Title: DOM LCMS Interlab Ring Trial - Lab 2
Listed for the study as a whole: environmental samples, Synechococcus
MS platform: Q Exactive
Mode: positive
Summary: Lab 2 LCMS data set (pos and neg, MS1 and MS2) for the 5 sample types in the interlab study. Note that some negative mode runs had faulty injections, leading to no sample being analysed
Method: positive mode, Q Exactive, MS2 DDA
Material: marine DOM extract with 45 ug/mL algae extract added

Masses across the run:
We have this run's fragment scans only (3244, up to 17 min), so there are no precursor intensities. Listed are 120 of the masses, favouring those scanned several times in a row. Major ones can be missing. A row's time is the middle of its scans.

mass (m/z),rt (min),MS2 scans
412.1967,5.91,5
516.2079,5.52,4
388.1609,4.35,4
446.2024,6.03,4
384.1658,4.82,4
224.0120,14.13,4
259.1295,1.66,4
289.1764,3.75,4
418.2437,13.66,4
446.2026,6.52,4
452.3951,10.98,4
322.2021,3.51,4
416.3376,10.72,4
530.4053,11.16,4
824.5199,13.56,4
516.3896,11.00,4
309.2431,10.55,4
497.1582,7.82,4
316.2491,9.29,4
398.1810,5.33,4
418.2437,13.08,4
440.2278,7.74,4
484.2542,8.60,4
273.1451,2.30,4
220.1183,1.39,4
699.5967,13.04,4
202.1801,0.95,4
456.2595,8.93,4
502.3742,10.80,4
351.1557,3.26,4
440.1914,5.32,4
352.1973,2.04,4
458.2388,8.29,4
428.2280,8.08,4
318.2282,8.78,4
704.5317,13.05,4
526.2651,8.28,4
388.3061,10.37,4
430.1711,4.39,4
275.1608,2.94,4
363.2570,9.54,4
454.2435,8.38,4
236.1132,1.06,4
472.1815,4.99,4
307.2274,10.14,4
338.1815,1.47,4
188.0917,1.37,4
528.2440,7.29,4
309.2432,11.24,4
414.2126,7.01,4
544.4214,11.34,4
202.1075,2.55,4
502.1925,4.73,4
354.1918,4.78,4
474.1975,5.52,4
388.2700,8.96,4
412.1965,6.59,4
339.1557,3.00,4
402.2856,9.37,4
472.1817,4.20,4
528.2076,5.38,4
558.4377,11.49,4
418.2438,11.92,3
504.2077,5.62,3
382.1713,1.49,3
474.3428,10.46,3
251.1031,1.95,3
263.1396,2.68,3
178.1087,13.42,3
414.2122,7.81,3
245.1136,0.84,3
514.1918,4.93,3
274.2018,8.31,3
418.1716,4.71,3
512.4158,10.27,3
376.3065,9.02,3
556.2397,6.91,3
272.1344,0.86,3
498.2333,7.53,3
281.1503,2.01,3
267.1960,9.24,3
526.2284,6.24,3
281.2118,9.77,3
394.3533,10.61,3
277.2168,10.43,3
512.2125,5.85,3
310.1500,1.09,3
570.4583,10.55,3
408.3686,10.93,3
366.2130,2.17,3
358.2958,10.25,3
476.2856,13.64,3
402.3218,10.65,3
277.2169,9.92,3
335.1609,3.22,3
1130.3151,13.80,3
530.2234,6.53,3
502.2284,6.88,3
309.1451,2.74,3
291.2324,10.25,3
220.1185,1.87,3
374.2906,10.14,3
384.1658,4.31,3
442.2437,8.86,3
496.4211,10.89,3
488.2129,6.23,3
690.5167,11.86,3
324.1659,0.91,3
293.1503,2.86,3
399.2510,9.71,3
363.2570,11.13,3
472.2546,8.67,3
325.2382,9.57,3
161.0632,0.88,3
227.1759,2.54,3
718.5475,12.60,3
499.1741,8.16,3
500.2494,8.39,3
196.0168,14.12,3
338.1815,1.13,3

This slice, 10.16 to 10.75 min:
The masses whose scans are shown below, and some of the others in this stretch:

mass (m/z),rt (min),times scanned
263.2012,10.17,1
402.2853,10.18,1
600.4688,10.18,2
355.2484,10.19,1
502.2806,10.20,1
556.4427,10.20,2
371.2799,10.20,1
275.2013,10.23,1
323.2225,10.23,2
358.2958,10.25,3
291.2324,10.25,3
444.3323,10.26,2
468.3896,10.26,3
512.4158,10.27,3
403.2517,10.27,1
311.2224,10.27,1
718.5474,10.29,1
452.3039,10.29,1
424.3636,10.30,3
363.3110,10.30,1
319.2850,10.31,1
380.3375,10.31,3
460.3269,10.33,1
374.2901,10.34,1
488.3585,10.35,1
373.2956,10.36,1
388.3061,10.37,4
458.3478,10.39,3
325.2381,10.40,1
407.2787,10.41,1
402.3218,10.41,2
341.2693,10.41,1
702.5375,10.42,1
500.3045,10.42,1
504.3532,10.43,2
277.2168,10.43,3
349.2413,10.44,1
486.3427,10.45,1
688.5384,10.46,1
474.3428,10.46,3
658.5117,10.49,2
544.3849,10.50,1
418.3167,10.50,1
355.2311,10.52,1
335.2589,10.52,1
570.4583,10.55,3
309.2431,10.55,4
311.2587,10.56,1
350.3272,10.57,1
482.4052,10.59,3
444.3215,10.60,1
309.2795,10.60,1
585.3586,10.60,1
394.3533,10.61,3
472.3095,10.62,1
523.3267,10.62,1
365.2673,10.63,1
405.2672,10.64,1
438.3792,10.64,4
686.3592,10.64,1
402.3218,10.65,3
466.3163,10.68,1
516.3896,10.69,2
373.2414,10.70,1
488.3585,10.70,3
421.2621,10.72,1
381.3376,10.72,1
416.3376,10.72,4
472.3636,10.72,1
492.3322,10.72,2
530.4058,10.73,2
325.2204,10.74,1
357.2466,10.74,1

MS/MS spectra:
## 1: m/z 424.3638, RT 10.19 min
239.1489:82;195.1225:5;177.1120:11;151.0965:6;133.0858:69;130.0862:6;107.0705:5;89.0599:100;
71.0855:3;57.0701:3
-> Likely Laureth-5, CCCCCCCCCCCCOCCOCCOCCOCCOCCO or a close isomer (C22H46O6, [M+NH4]+). Class: Organooxygen compounds.
Possible structures for C22H46O6 [M+NH4]+ (probability):
- Laureth-5, CCCCCCCCCCCCOCCOCCOCCOCCOCCO 0.49
- CCCCCCCCCCC(C)OCCOCCOCCOCCOCCO 0.17
- CCCCCCCCCC(CC)OCCOCCOCCOCCOCCO 0.09
- CCCCCCCC(CCCC)OCCOCCOCCOCCOCCO 0.04
- something else 0.21
Annotated peaks:
- 107.0705 = C4H11O3+
- 151.0965 = C6H15O4+
- 195.1225 = C8H19O5+
- 239.1489 = C10H23O6+

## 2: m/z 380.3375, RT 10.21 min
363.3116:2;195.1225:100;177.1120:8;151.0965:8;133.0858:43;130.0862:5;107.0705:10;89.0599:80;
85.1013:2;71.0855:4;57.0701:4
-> Tentatively 3,6,9,12-Tetraoxatetracosan-1-ol, CCCCCCCCCCCCOCCOCCOCCOCCO or a related isomer (C20H42O5, [M+NH4]+). Class: Organooxygen compounds.
Annotated peaks:
- 107.0705 = C4H11O3+
- 151.0965 = C6H15O4+
- 195.1225 = C8H19O5+

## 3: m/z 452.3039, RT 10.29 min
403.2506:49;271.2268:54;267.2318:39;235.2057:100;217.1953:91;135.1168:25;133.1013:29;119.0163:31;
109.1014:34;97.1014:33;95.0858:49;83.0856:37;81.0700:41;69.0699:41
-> Ion C22H46NO6S+, likely [M+NH4]+ of C22H42O6S; structure open.
Annotated peaks:
- 69.0699 = C5H9+
- 81.0700 = C6H9+
- 83.0856 = C6H11+
- 95.0858 = C7H11+
- 97.1014 = C7H13+
- 109.1014 = C8H13+
- 119.0163 = C4H7O2S+
- 133.1013 = C10H13+
- 135.1168 = C10H15+
- 217.1953 = C16H25+
- 235.2057 = C16H27O+
- 267.2318 = C17H31O2+
- 271.2268 = C16H31O3+
- 403.2506 = C21H39O5S+

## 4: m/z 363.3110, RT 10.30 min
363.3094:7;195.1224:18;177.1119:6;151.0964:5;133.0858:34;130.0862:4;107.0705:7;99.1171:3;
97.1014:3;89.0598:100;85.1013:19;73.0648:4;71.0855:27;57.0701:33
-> Elutes with scan 2, and the two masses fit one molecule, C20H42O5, as [M+NH4]+ there and [M+H]+ here. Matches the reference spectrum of 3,6,9,12-Tetraoxatetracosan-1-ol. Formula C20H42O5, ion [M+H]+, structure CCCCCCCCCCCCOCCOCCOCCOCCO. Chain, branch and double-bond positions are not determined.
Annotated peaks:
- 57.0701 = C4H9+
- 71.0855 = C5H11+
- 73.0648 = C4H9O+
- 85.1013 = C6H13+
- 97.1014 = C7H13+
- 99.1171 = C7H15+
- 107.0705 = C4H11O3+
- 151.0964 = C6H15O4+
- 195.1224 = C8H19O5+
- 363.3094 = C20H43O5+ (precursor)

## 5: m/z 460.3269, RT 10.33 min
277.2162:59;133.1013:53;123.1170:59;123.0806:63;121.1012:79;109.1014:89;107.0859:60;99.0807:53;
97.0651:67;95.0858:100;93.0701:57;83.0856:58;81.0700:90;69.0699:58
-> Ion C24H46NO7+, likely [M+NH4]+ of C24H42O7; structure open.
Annotated peaks:
- 69.0699 = C5H9+
- 81.0700 = C6H9+
- 83.0856 = C6H11+
- 93.0701 = C7H9+
- 95.0858 = C7H11+
- 97.0651 = C6H9O+
- 99.0807 = C6H11O+
- 107.0859 = C8H11+
- 109.1014 = C8H13+
- 121.1012 = C9H13+
- 123.1170 = C9H15+
- 133.1013 = C10H13+

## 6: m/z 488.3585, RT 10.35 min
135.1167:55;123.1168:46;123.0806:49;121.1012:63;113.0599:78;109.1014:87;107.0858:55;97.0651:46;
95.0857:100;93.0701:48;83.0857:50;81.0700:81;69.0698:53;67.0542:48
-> Tentative composition C26H50NO7+.
Annotated peaks:
- 67.0542 = C5H7+
- 69.0698 = C5H9+
- 81.0700 = C6H9+
- 83.0857 = C6H11+
- 93.0701 = C7H9+
- 95.0857 = C7H11+
- 97.0651 = C6H9O+
- 107.0858 = C8H11+
- 109.1014 = C8H13+
- 113.0599 = C6H9O2+
- 121.1012 = C9H13+
- 123.1168 = C9H15+
- 135.1167 = C10H15+

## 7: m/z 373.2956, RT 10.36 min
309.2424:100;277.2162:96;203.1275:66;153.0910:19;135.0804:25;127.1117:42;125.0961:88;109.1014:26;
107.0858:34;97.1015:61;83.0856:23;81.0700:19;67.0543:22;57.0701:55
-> Ion C21H41O5+, likely [M+H]+ of C21H40O5; structure open.
Annotated peaks:
- 57.0701 = C4H9+
- 67.0543 = C5H7+
- 81.0700 = C6H9+
- 83.0856 = C6H11+
- 97.1015 = C7H13+
- 107.0858 = C8H11+
- 109.1014 = C8H13+
- 125.0961 = C8H13O+
- 127.1117 = C8H15O+
- 135.0804 = C9H11O+
- 153.0910 = C9H13O2+
- 203.1275 = C10H19O4+
- 277.2162 = C18H29O2+
- 309.2424 = C19H33O3+

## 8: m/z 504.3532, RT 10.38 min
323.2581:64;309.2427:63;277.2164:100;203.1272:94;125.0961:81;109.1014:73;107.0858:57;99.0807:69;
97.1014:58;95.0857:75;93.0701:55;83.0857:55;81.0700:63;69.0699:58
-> Tentative composition C26H50NO8+. This ion alone may not settle the call.
Annotated peaks:
- 69.0699 = C5H9+
- 81.0700 = C6H9+
- 83.0857 = C6H11+
- 93.0701 = C7H9+
- 95.0857 = C7H11+
- 97.1014 = C7H13+
- 99.0807 = C6H11O+
- 107.0858 = C8H11+
- 109.1014 = C8H13+
- 125.0961 = C8H13O+
- 203.1272 = C10H19O4+
- 277.2164 = C18H29O2+
- 309.2427 = C19H33O3+
- 323.2581 = C20H35O3+

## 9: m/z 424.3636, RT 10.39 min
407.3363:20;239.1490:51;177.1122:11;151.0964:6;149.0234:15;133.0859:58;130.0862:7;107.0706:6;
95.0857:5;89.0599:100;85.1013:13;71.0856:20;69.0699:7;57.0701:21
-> Likely Laureth-5, CCCCCCCCCCCCOCCOCCOCCOCCOCCO or a close isomer (C22H46O6, [M+NH4]+). Class: Organooxygen compounds.
Annotated peaks:
- 57.0701 = C4H9+
- 69.0699 = C5H9+
- 71.0856 = C5H11+
- 85.1013 = C6H13+
- 95.0857 = C7H11+
- 107.0706 = C4H11O3+
- 151.0964 = C6H15O4+
- 239.1490 = C10H23O6+
- 407.3363 = C22H47O6+ (loss of NH3)

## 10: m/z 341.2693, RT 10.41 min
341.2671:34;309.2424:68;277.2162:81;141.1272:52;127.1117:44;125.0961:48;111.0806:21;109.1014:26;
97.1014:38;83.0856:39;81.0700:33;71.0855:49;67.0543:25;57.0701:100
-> Tentatively the lipid FA 19:2;O2 methyl ester (C20H36O4, [M+H]+).
Annotated peaks:
- 57.0701 = C4H9+
- 67.0543 = C5H7+
- 71.0855 = C5H11+
- 81.0700 = C6H9+
- 83.0856 = C6H11+
- 97.1014 = C7H13+
- 109.1014 = C8H13+
- 111.0806 = C7H11O+
- 125.0961 = C8H13O+
- 127.1117 = C8H15O+
- 141.1272 = C9H17O+
- 277.2162 = C18H29O2+
- 309.2424 = C19H33O3+ (loss of CH4O)
- 341.2671 = C20H37O4+ (precursor)

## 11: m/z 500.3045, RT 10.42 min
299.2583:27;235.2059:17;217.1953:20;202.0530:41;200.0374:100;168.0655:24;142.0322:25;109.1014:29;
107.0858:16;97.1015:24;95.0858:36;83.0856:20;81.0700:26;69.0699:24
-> Tentative composition C26H46NO6S+.
Annotated peaks:
- 69.0699 = C5H9+
- 81.0700 = C6H9+
- 83.0856 = C6H11+
- 95.0858 = C7H11+
- 97.1015 = C7H13+
- 107.0858 = C8H11+
- 109.1014 = C8H13+
- 142.0322 = C6H8NOS+
- 168.0655 = C8H10NO3+
- 200.0374 = C8H10NO3S+
- 202.0530 = C8H12NO3S+
- 217.1953 = C16H25+
- 235.2059 = C16H27O+
- 299.2583 = C18H35O3+

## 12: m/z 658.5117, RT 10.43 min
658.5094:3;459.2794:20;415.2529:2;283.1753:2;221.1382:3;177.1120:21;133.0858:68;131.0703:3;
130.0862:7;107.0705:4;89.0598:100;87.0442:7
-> Ion C33H72NO11+, likely [M+NH4]+ of C33H68O11; structure open. Class: Organooxygen compounds.
Possible structures for C33H68O11 [M+NH4]+ (probability):
- C13-Alcohol-10-ethoxylate, CCCCCCCCCCCCCOCCOCCOCCOCCOCCOCCOCCOCCOCCOCCO 0.23
- CCCCCCCCCCCC(C)OCCOCCOCCOCCOCCOCCOCCOCCOCCOCCO 0.20
- CC(C)CCCCCCCCCCOCCOCCOCCOCCOCCOCCOCCOCCOCCOCCO 0.05
- something else 0.52
Annotated peaks:
- 87.0442 = C4H7O2+
- 89.0598 = C4H9O2+
- 107.0705 = C4H11O3+
- 133.0858 = C6H13O3+
- 177.1120 = C8H17O4+
- 459.2794 = C20H43O11+
- 658.5094 = C33H72NO11+ (precursor)

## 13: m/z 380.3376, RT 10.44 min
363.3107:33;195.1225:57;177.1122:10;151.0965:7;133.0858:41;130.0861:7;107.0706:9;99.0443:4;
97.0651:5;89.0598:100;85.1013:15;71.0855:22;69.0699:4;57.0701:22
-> Appears at about the same time as scan 4, and together they fit one molecule, C20H42O5, as [M+H]+ there and [M+NH4]+ here. Likely 3,6,9,12-Tetraoxatetracosan-1-ol, CCCCCCCCCCCCOCCOCCOCCOCCO or a close isomer (C20H42O5, [M+NH4]+). Class: Organooxygen compounds.
Annotated peaks:
- 57.0701 = C4H9+
- 71.0855 = C5H11+
- 85.1013 = C6H13+
- 97.0651 = C6H9O+
- 107.0706 = C4H11O3+
- 151.0965 = C6H15O4+
- 195.1225 = C8H19O5+
- 363.3107 = C20H43O5+ (loss of NH3)

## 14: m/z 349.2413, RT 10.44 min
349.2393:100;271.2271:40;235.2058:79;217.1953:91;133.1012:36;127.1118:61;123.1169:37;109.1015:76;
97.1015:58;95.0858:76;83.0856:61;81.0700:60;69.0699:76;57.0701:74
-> Candidate ion formulas, none certain: C18H37O4S+, score 0.89. Top candidate: [M+H]+ of C18H36O4S. Under C18H37O4S+: fragment formulas: 271.2271 C16H31O3+, 235.2058 C16H27O+, 217.1953 C16H25+, 133.1012 C10H13+, 127.1118 C8H15O+, 123.1169 C9H15+, 109.1015 C8H13+, 97.1015 C7H13+, 95.0858 C7H11+, 83.0856 C6H11+, 81.0700 C6H9+, 69.0699 C5H9+, 57.0701 C4H9+.

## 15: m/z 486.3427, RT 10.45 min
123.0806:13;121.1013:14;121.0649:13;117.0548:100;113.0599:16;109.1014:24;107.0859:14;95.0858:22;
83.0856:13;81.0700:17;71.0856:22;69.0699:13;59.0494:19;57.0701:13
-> Ion C26H48NO7+, likely [M+NH4]+ of C26H44O7; structure open.
Annotated peaks:
- 57.0701 = C4H9+
- 59.0494 = C3H7O+
- 69.0699 = C5H9+
- 71.0856 = C5H11+
- 81.0700 = C6H9+
- 83.0856 = C6H11+
- 95.0858 = C7H11+
- 107.0859 = C8H11+
- 109.1014 = C8H13+
- 113.0599 = C6H9O2+
- 117.0548 = C5H9O3+
- 121.0649 = C8H9O+
- 121.1013 = C9H13+

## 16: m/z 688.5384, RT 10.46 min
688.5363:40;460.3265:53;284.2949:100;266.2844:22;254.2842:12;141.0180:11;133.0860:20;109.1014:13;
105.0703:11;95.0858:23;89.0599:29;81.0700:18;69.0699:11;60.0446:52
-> Tentatively alpha-glucuronyl ceramide, CCCCCCCCCCCCCCCC(O)C(COC1OC(C(=O)O)C(O)C(O)C1O)NC(=O)CCCCCCCCCCCCC or a related isomer (C38H73NO9, [M+H]+).
Annotated peaks:
- 60.0446 = C2H6NO+
- 69.0699 = C5H9+
- 81.0700 = C6H9+
- 95.0858 = C7H11+
- 105.0703 = C8H9+
- 109.1014 = C8H13+
- 141.0180 = C6H5O4+
- 254.2842 = C17H36N+
- 266.2844 = C18H36N+
- 284.2949 = C18H38NO+
- 460.3265 = C24H46NO7+
- 688.5363 = C38H74NO9+ (precursor)

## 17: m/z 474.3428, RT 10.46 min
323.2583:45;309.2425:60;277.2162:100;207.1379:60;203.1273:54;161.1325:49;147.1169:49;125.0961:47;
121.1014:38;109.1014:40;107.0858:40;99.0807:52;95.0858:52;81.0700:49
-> Tentative composition C25H48NO7+. A better scan would help confirm this.
Annotated peaks:
- 81.0700 = C6H9+
- 95.0858 = C7H11+
- 99.0807 = C6H11O+
- 107.0858 = C8H11+
- 109.1014 = C8H13+
- 121.1014 = C9H13+
- 125.0961 = C8H13O+
- 147.1169 = C11H15+
- 161.1325 = C12H17+
- 203.1273 = C10H19O4+
- 207.1379 = C13H19O2+
- 309.2425 = C19H33O3+
- 323.2583 = C20H35O3+

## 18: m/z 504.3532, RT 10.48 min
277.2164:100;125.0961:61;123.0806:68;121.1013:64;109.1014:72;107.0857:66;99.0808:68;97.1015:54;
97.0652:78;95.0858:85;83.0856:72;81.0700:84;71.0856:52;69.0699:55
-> Tentative composition C26H50NO8+. This ion alone may not settle the call.
Annotated peaks:
- 69.0699 = C5H9+
- 71.0856 = C5H11+
- 81.0700 = C6H9+
- 83.0856 = C6H11+
- 95.0858 = C7H11+
- 97.0652 = C6H9O+
- 97.1015 = C7H13+
- 99.0808 = C6H11O+
- 107.0857 = C8H11+
- 109.1014 = C8H13+
- 121.1013 = C9H13+
- 125.0961 = C8H13O+
- 277.2164 = C18H29O2+

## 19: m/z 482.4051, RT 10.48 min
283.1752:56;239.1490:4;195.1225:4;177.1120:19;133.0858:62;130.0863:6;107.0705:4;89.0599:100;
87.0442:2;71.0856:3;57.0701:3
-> Ion C25H56NO7+, likely [M+NH4]+ of C25H52O7; structure open. Class: Organooxygen compounds.
Possible structures for C25H52O7 [M+NH4]+ (probability):
- CCCCCCCCCCCCCOCCOCCOCCOCCOCCOCCO 0.27
- CCCCCCCCCCCC(C)OCCOCCOCCOCCOCCOCCO (in silico) 0.08
- something else 0.65
Annotated peaks:
- 107.0705 = C4H11O3+
- 239.1490 = C10H23O6+
- 283.1752 = C12H27O7+

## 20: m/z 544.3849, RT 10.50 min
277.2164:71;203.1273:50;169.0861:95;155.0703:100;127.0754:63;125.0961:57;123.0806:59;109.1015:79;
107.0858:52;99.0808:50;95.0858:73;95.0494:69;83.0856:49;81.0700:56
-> Tentative composition C29H54NO8+.
Annotated peaks:
- 81.0700 = C6H9+
- 83.0856 = C6H11+
- 95.0494 = C6H7O+
- 95.0858 = C7H11+
- 99.0808 = C6H11O+
- 107.0858 = C8H11+
- 109.1015 = C8H13+
- 125.0961 = C8H13O+
- 127.0754 = C7H11O2+
- 155.0703 = C8H11O3+
- 169.0861 = C9H13O3+
- 203.1273 = C10H19O4+
- 277.2164 = C18H29O2+

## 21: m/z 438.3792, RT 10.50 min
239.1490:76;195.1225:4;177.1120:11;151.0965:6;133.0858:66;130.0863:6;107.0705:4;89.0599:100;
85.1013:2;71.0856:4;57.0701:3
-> Ion C23H52NO6+, likely [M+NH4]+ of C23H48O6; structure open. Class: Organooxygen compounds.
Possible structures for C23H48O6 [M+NH4]+ (probability):
- 2-[2-[2-[2-(2-tridecoxyethoxy)ethoxy]ethoxy]ethoxy]ethanol, CCCCCCCCCCCCCOCCOCCOCCOCCOCCO 0.20
- CCCCCCCCCCCC(C)OCCOCCOCCOCCOCCO (in silico) 0.11
- something else 0.69
Annotated peaks:
- 107.0705 = C4H11O3+
- 151.0965 = C6H15O4+
- 195.1225 = C8H19O5+
- 239.1490 = C10H23O6+

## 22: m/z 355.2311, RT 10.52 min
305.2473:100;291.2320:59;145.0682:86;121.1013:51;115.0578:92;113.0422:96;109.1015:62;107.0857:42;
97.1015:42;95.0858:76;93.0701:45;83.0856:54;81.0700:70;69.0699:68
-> Candidate ion formulas, none certain: C20H35O3S+, score 0.52. Under C20H35O3S+: fragment formulas: 305.2473 C20H33O2+, 291.2320 C19H31O2+, 145.0682 C7H13OS+, 121.1013 C9H13+, 115.0578 C6H11S+, 113.0422 C6H9S+, 109.1015 C8H13+, 107.0857 C8H11+, 97.1015 C7H13+, 95.0858 C7H11+, 93.0701 C7H9+, 83.0856 C6H11+, 81.0700 C6H9+, 69.0699 C5H9+. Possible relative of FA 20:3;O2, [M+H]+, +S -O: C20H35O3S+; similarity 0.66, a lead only.

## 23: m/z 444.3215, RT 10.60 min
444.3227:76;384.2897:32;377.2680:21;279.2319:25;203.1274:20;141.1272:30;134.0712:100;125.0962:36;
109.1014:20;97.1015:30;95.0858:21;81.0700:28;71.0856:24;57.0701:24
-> Fragments with one fitting formula: 141.1272 C9H17O+, 134.0712 C7H8N3+, 125.0962 C8H13O+, 109.1014 C8H13+, 97.1015 C7H13+, 95.0858 C7H11+, 81.0700 C6H9+, 71.0856 C5H11+, 57.0701 C4H9+. Candidate ion formulas, none certain: C26H42N3O3+, score 0.11.

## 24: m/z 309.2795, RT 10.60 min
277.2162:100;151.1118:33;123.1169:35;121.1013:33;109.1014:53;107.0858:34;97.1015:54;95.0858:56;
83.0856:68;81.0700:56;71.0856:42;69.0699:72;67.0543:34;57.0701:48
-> Ion formula C20H37O2+; adduct and structure open. Class: Fatty Acyls.
Annotated peaks:
- 57.0701 = C4H9+
- 67.0543 = C5H7+
- 69.0699 = C5H9+
- 71.0856 = C5H11+
- 81.0700 = C6H9+
- 83.0856 = C6H11+
- 95.0858 = C7H11+
- 97.1015 = C7H13+
- 107.0858 = C8H11+
- 109.1014 = C8H13+
- 121.1013 = C9H13+
- 123.1169 = C9H15+
- 151.1118 = C10H15O+

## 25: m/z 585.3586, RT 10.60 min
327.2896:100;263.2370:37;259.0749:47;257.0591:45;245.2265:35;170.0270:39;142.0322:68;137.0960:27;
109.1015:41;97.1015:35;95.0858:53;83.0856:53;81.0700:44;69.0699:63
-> Fragments with one fitting formula: 137.0960 C9H13O+, 109.1015 C8H13+, 97.1015 C7H13+, 95.0858 C7H11+, 83.0856 C6H11+, 81.0700 C6H9+, 69.0699 C5H9+.

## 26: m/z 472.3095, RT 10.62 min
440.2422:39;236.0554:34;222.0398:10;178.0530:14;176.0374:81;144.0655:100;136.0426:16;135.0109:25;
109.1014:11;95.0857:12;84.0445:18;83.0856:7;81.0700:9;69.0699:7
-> Ion C25H46NO5S+, likely [M+H]+ of C25H45NO5S; structure open.
Annotated peaks:
- 69.0699 = C5H9+
- 81.0700 = C6H9+
- 83.0856 = C6H11+
- 84.0445 = C4H6NO+
- 95.0857 = C7H11+
- 109.1014 = C8H13+
- 135.0109 = C4H7O3S+
- 136.0426 = C4H10NO2S+
- 144.0655 = C6H10NO3+
- 176.0374 = C6H10NO3S+
- 178.0530 = C6H12NO3S+

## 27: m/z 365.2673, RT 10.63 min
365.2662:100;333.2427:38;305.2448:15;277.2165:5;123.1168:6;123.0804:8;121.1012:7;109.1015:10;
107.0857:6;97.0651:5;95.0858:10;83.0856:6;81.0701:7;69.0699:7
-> Neutral losses: C2H4O2 to 305.2448. Fragments with one fitting formula: 123.1168 C9H15+, 121.1012 C9H13+, 109.1015 C8H13+, 107.0857 C8H11+, 97.0651 C6H9O+, 95.0858 C7H11+, 83.0856 C6H11+, 81.0701 C6H9+, 69.0699 C5H9+.

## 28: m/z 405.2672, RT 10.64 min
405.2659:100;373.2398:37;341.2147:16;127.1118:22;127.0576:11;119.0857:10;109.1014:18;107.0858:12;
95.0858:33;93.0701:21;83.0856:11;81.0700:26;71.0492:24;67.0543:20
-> Tentative composition C21H41O5S+. This ion alone may not settle the call.
Annotated peaks:
- 67.0543 = C5H7+
- 71.0492 = C4H7O+
- 81.0700 = C6H9+
- 83.0856 = C6H11+
- 93.0701 = C7H9+
- 95.0858 = C7H11+
- 107.0858 = C8H11+
- 109.1014 = C8H13+
- 119.0857 = C9H11+
- 127.0576 = C7H11S+
- 127.1118 = C8H15O+
- 341.2147 = C19H33O3S+
- 373.2398 = C20H37O4S+ (loss of CH4O)
- 405.2659 = C21H41O5S+ (precursor)

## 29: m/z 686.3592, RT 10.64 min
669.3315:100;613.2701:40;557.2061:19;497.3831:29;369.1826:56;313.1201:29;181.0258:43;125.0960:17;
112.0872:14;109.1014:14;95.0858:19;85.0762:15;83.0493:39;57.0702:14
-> Neutral losses: NH3 to 669.3315. Fragments with one fitting formula: 125.0960 C8H13O+, 112.0872 C5H10N3+, 109.1014 C8H13+, 95.0858 C7H11+, 85.0762 C4H9N2+, 83.0493 C5H7O+, 57.0702 C4H9+. Candidate ion formulas, none certain: C35H52N5O7S+, score 0.30.

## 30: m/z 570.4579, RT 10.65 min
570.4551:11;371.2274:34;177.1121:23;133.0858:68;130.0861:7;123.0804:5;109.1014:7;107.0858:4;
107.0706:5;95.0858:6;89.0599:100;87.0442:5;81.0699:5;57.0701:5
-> Ion C29H64NO9+, likely [M+NH4]+ of C29H60O9; structure open. Class: Organooxygen compounds.
Annotated peaks:
- 57.0701 = C4H9+
- 81.0699 = C6H9+
- 87.0442 = C4H7O2+
- 89.0599 = C4H9O2+
- 95.0858 = C7H11+
- 107.0706 = C4H11O3+
- 107.0858 = C8H11+
- 109.1014 = C8H13+
- 133.0858 = C6H13O3+
- 177.1121 = C8H17O4+
- 371.2274 = C16H35O9+
- 570.4551 = C29H64NO9+ (precursor)

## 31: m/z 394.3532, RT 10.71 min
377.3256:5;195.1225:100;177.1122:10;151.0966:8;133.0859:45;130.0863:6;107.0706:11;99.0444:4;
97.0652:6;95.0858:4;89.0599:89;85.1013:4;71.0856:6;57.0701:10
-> Ion C21H48NO5+, likely [M+NH4]+ of C21H44O5; structure open. Class: Organooxygen compounds.
Possible structures for C21H44O5 [M+NH4]+ (probability):
- 2-[2-[2-(2-tridecoxyethoxy)ethoxy]ethoxy]ethanol, CCCCCCCCCCCCCOCCOCCOCCOCCO 0.13
- 2-[2-[2-(2-tridecan-7-yloxyethoxy)ethoxy]ethoxy]ethanol, CCCCCCC(CCCCCC)OCCOCCOCCOCCO 0.06
- CCCCCCCCCCCC(C)OCCOCCOCCOCCO (in silico) 0.04
- something else 0.77
Annotated peaks:
- 57.0701 = C4H9+
- 71.0856 = C5H11+
- 95.0858 = C7H11+
- 97.0652 = C6H9O+
- 99.0444 = C5H7O2+
- 107.0706 = C4H11O3+
- 151.0966 = C6H15O4+
- 195.1225 = C8H19O5+
- 377.3256 = C21H45O5+ (loss of NH3)

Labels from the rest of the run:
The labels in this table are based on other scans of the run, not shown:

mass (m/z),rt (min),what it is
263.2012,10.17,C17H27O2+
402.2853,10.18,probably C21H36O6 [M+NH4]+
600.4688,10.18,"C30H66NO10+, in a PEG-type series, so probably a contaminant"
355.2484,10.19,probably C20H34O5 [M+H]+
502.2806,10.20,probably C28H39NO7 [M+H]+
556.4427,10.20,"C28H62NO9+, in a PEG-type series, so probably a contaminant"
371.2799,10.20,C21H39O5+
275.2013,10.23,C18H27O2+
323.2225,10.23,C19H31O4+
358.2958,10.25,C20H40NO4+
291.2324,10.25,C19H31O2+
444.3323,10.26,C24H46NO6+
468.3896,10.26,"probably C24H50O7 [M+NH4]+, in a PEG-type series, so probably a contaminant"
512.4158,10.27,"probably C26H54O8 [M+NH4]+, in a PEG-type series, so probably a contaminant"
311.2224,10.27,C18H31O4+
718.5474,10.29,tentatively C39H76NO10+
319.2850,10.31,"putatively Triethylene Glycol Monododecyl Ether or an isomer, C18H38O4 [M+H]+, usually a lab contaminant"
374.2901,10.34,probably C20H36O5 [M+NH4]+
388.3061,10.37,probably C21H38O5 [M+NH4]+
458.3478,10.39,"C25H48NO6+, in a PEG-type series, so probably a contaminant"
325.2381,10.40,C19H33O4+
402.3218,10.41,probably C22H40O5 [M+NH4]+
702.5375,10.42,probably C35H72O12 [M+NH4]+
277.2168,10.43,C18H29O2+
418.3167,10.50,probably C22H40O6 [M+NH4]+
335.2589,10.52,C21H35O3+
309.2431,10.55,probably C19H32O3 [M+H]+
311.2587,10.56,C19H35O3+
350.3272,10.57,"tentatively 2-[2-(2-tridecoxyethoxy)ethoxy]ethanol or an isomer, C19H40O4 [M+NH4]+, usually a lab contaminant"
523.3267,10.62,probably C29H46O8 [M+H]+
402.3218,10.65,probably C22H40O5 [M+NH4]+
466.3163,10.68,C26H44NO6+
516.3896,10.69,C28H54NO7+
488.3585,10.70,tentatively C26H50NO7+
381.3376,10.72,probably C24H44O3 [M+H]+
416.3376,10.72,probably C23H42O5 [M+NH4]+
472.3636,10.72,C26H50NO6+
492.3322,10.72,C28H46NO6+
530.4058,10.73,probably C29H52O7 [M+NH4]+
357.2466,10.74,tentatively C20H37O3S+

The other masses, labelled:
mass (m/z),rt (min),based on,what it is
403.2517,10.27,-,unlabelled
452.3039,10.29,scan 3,probably C22H42O6S [M+NH4]+
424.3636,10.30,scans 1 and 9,"likely Laureth-5 or an isomer, C22H46O6 [M+NH4]+, usually a lab contaminant"
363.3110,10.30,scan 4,"putatively 3,6,9,12-Tetraoxatetracosan-1-ol or an isomer, C20H42O5 [M+H]+, usually a lab contaminant"
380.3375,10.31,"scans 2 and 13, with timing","probably [M+NH4]+ of the molecule that gives 363.3110 (putatively 3,6,9,12-Tetraoxatetracosan-1-ol or an isomer), usually a lab contaminant"
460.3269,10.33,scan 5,probably C24H42O7 [M+NH4]+
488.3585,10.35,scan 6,tentatively C26H50NO7+
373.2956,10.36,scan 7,probably C21H40O5 [M+H]+
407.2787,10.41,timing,probably [M+Na]+ of the molecule that gives 402.3218 (C22H40O5)
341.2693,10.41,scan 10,"tentatively FA 19:2;O2 methyl ester, C20H36O4 [M+H]+"
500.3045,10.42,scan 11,tentatively C26H46NO6S+
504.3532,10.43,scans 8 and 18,tentatively C26H50NO8+
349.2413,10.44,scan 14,unlabelled
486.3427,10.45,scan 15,probably C26H44O7 [M+NH4]+
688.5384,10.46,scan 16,"tentatively alpha-glucuronyl ceramide or an isomer, C38H73NO9 [M+H]+"
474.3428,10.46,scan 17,tentatively C25H48NO7+
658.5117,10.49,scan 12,probably C33H68O11 [M+NH4]+
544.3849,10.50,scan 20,tentatively C29H54NO8+
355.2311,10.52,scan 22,unlabelled
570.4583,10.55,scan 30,probably C29H60O9 [M+NH4]+
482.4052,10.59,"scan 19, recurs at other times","probably C25H52O7 [M+NH4]+ (perhaps background, or a peak's tail)"
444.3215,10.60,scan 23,unlabelled
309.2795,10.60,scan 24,C20H37O2+
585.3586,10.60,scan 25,unlabelled
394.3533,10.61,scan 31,probably C21H44O5 [M+NH4]+
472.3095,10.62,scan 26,probably C25H45NO5S [M+H]+
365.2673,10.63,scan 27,unlabelled
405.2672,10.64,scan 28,tentatively C21H41O5S+
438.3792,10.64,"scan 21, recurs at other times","probably C23H48O6 [M+NH4]+ (perhaps background, or a peak's tail)"
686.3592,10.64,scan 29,unlabelled
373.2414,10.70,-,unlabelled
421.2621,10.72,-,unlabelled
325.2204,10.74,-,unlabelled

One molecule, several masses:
- At 10.30 min, 2 masses probably come from one molecule, putatively 3,6,9,12-Tetraoxatetracosan-1-ol or an isomer (C20H42O5), usually a lab contaminant: 363.3110 [M+H]+ and 380.3375 [M+NH4]+.
- At 10.41 min, 2 masses probably come from one molecule, C22H40O5: 402.3218 [M+NH4]+ and 407.2787 [M+Na]+.